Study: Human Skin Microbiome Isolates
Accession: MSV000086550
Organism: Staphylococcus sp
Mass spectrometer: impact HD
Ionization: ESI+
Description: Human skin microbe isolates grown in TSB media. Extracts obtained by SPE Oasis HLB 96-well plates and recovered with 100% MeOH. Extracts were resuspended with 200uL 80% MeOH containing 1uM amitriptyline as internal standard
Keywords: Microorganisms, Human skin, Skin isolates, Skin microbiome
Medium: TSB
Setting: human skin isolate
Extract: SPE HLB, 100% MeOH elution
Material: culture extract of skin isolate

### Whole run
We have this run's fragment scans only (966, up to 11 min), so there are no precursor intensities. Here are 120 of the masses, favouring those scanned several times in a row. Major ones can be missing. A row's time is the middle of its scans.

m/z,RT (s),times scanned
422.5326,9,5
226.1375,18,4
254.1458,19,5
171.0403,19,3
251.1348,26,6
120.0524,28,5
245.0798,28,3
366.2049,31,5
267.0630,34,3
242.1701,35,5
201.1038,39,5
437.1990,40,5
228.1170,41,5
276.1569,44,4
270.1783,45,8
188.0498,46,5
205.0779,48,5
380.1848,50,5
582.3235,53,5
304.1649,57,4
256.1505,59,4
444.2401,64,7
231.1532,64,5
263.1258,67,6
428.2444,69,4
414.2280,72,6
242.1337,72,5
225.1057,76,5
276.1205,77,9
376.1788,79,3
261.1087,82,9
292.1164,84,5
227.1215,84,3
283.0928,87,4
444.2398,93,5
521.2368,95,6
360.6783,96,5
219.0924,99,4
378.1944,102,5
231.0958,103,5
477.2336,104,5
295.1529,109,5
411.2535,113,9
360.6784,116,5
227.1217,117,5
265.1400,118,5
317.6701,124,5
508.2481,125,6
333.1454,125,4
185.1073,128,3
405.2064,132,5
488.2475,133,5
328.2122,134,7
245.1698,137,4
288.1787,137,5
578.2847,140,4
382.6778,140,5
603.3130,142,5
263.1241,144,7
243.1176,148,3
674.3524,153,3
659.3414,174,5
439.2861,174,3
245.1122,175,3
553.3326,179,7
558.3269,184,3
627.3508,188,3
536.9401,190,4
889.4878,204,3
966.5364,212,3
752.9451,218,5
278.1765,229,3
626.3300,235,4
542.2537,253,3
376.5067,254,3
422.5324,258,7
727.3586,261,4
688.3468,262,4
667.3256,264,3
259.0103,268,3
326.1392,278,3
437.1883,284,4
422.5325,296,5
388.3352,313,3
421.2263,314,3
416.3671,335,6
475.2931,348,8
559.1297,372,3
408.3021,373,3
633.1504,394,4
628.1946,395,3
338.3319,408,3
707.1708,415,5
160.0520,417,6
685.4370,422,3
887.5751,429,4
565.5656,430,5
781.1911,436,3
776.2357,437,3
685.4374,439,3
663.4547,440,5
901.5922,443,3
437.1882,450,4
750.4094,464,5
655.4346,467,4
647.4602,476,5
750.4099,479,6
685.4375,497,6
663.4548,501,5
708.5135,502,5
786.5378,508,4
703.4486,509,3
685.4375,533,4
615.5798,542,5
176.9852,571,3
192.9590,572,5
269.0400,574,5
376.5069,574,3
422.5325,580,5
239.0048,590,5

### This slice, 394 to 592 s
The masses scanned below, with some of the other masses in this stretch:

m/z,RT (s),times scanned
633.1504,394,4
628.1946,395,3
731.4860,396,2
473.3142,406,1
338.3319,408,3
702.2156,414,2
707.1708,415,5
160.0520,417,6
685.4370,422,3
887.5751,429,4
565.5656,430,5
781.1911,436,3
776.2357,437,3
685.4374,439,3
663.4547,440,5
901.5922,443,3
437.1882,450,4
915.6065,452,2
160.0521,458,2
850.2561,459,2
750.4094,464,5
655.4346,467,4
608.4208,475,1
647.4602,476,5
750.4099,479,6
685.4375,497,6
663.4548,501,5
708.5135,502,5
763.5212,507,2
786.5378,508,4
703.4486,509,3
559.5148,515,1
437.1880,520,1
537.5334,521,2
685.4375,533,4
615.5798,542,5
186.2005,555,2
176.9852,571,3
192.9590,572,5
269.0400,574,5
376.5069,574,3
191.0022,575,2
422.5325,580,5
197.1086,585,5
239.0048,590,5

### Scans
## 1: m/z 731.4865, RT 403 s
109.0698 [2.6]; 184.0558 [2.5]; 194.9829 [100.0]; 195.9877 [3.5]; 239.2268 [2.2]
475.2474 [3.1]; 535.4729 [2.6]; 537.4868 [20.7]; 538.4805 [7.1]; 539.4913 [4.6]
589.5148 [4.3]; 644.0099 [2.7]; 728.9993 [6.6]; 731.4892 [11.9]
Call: Tentative composition C37H73NaO10P+. This ion alone may not settle the call.

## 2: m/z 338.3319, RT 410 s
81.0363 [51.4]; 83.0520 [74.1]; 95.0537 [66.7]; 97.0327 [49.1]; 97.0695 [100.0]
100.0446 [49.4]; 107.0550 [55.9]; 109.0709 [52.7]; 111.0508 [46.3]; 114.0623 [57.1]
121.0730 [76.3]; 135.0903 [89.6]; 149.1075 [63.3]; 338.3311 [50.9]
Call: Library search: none. Formula: undetermined.

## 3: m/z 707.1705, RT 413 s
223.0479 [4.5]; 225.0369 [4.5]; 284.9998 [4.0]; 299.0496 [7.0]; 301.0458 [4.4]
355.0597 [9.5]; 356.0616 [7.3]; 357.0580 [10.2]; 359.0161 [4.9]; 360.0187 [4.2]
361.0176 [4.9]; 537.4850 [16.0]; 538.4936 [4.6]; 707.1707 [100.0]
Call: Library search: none. Formula: undetermined.

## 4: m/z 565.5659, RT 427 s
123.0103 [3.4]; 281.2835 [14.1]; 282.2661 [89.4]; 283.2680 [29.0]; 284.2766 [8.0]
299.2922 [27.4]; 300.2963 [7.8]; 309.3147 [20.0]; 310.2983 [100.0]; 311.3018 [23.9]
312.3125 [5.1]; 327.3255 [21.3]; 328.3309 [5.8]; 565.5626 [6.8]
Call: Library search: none. Tentative formulas, best first: C36H73N2O2+, score 0.23.

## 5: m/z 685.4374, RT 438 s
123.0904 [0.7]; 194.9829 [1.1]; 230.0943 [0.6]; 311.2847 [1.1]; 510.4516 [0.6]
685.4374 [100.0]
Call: Tentative composition C37H67O7P2+. This scan alone may not settle the call.

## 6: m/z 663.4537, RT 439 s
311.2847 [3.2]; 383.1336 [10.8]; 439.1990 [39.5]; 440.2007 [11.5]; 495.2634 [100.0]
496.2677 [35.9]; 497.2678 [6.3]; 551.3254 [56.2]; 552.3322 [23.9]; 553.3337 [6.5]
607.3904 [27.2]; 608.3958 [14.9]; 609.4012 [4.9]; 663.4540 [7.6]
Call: The ion is C42H64O4P+. This scan alone may not settle the call.

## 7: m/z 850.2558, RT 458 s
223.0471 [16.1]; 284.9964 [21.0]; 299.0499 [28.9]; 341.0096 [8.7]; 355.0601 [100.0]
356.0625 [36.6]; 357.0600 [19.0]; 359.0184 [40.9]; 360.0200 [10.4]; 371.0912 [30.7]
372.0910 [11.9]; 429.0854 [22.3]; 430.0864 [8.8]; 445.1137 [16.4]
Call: Tentative composition C42H44NO18+. This ion alone may not settle the call.
Annotated peaks: 223.0471 = C10H9NO5+•; 284.9964 = C6H7NO12+•; 357.0600 = C18H13O8+; 371.0912 = C23H15O5+; 429.0854 = C24H15NO7+•; 445.1137 = C22H21O10+

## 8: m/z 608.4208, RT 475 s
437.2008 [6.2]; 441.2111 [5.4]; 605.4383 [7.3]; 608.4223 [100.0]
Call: Tentative composition C31H64NO6P2+. This scan alone may not settle the call.

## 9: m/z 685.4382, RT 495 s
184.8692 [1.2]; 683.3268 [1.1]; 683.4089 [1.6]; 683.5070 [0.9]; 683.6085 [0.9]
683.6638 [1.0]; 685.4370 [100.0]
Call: The ion is C42H63NaO4P+. This ion alone may not settle the call.

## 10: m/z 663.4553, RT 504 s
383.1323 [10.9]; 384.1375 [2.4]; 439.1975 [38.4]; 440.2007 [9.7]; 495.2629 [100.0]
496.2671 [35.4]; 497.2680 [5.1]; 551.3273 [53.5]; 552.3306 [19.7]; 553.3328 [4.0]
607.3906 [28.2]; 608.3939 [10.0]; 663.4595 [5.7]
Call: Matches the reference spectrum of Tris(2,4-di-tert-butylphenyl)phosphate. Formula C42H63O4P, ion [M+H]+, structure CC(C)(C)c1ccc(OP(=O)(Oc2ccc(C(C)(C)C)cc2C(C)(C)C)Oc2ccc(C(C)(C)C)cc2C(C)(C)C)c(C(C)(C)C)c1. Compound class: Organic acids and derivatives / Organic phosphoric acids and derivatives.
Annotated peaks: 551.3273 = C34H48O4P+; 607.3906 = C38H56O4P+ (loss of C4H8); 663.4595 = C42H64O4P+ precursor

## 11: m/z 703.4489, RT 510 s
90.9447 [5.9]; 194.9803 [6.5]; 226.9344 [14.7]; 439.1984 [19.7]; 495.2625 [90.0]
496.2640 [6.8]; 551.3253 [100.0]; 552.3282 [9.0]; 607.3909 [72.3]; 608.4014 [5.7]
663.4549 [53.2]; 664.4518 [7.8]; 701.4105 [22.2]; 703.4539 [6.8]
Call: Tentative composition C42H65NaO5P+.
Annotated peaks: 495.2625 = C28H41NaO4P+; 551.3253 = C32H49NaO4P+; 607.3909 = C38H56O4P+ (loss of C4H9NaO); 663.4549 = C42H64O4P+ (loss of HNaO); 703.4539 = C42H65NaO5P+ precursor

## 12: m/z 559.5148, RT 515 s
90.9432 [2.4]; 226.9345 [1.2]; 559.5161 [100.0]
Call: Reads as inorganic or metal-containing ion. This scan alone may not settle the call.

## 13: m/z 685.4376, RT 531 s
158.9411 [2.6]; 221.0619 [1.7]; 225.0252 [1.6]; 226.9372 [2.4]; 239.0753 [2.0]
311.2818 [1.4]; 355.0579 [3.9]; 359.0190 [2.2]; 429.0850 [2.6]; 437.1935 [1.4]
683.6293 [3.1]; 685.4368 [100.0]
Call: Tentative composition C42H63NaO4P+. This ion alone may not settle the call.

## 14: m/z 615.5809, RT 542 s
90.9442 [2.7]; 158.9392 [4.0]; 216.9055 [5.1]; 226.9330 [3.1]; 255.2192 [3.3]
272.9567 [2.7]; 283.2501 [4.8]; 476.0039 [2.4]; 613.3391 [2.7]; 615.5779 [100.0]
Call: Reads as inorganic or metal-containing ion. This scan alone may not settle the call.

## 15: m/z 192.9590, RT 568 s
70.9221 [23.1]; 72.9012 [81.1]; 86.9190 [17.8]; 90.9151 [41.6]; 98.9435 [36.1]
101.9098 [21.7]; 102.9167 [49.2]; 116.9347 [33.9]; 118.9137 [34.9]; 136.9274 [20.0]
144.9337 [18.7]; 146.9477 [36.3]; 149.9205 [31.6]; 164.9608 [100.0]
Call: Reads as inorganic or metal-containing ion.

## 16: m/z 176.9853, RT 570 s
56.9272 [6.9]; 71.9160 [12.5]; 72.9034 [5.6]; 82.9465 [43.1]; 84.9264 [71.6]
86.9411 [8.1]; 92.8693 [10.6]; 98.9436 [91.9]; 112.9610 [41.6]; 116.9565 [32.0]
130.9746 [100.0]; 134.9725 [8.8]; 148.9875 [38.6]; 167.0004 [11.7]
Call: Reads as inorganic or metal-containing ion.

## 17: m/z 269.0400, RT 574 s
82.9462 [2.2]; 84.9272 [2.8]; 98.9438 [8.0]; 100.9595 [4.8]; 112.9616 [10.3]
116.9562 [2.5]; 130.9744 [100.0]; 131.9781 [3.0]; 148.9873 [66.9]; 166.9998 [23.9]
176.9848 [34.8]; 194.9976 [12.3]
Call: Reads as inorganic or metal-containing ion.

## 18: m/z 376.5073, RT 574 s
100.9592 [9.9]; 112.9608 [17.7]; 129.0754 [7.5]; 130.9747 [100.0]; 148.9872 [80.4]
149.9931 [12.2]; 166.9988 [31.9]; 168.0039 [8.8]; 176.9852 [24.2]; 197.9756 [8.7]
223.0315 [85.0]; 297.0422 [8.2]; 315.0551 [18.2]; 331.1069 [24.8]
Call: Reads as inorganic or metal-containing ion. This scan alone may not settle the call.

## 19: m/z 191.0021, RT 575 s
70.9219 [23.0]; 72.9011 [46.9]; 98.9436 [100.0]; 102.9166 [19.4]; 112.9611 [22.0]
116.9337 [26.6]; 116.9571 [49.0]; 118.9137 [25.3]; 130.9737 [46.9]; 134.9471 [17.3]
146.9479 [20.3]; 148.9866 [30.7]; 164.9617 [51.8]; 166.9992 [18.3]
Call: Reads as inorganic or metal-containing ion.

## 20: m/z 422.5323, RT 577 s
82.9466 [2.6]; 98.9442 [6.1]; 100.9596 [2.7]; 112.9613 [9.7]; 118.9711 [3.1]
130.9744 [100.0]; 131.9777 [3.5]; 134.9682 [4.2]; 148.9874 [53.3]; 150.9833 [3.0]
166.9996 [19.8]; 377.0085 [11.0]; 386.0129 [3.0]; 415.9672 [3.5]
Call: Reads as inorganic or metal-containing ion.

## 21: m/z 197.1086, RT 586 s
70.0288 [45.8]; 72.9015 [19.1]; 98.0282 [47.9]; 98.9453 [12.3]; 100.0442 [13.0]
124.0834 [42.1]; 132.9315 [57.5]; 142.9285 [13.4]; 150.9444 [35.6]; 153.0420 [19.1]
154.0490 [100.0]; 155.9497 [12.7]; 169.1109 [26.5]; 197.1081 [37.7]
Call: Reads as inorganic or metal-containing ion. This scan alone may not settle the call.

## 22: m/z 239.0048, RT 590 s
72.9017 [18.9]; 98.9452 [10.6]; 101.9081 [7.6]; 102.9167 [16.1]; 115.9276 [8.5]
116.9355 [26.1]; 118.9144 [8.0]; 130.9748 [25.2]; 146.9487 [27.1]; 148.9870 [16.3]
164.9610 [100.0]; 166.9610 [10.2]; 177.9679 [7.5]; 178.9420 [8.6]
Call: Reads as inorganic or metal-containing ion.

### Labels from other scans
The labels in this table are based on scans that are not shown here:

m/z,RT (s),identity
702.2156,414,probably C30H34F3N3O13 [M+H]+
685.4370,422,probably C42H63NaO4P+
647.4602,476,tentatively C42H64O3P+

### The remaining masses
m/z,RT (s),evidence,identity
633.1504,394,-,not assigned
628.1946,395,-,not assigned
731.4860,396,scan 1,tentatively C37H73NaO10P+
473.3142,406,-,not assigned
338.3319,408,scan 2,not assigned
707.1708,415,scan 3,not assigned
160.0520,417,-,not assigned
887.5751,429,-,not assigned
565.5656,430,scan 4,not assigned
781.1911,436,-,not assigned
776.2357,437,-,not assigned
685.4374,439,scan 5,tentatively C37H67O7P2+
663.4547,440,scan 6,probably C42H64O4P+
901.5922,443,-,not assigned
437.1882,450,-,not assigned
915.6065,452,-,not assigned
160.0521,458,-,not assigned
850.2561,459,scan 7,tentatively C42H44NO18+
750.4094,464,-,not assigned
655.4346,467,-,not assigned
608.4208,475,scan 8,tentatively C31H64NO6P2+
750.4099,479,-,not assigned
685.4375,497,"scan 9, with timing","probably [M+Na]+ of the molecule that gives 663.4548 (putatively Tris(2,4-di-tert-butylphenyl)phosphate), usually a lab contaminant"
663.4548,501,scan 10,"putatively Tris(2,4-di-tert-butylphenyl)phosphate, C42H63O4P [M+H]+, usually a lab contaminant"
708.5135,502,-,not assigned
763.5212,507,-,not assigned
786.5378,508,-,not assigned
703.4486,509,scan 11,tentatively C42H65NaO5P+
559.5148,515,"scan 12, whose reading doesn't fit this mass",not assigned
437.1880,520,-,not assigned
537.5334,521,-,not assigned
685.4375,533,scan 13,tentatively C42H63NaO4P+
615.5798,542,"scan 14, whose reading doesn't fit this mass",not assigned
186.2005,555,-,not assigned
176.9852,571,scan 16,probably an inorganic or metal-containing ion
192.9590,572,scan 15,probably an inorganic or metal-containing ion
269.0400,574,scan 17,probably an inorganic or metal-containing ion
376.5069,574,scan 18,probably an inorganic or metal-containing ion
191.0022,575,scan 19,probably an inorganic or metal-containing ion
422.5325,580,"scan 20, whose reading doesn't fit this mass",not assigned
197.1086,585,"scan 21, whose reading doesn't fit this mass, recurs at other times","not assigned (perhaps background, or a peak's tail)"
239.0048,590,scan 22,probably an inorganic or metal-containing ion

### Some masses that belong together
- At 501 s, 2 masses probably come from one molecule, putatively Tris(2,4-di-tert-butylphenyl)phosphate (C42H63O4P), usually a lab contaminant: 663.4548 [M+H]+ and 685.4375 [M+Na]+.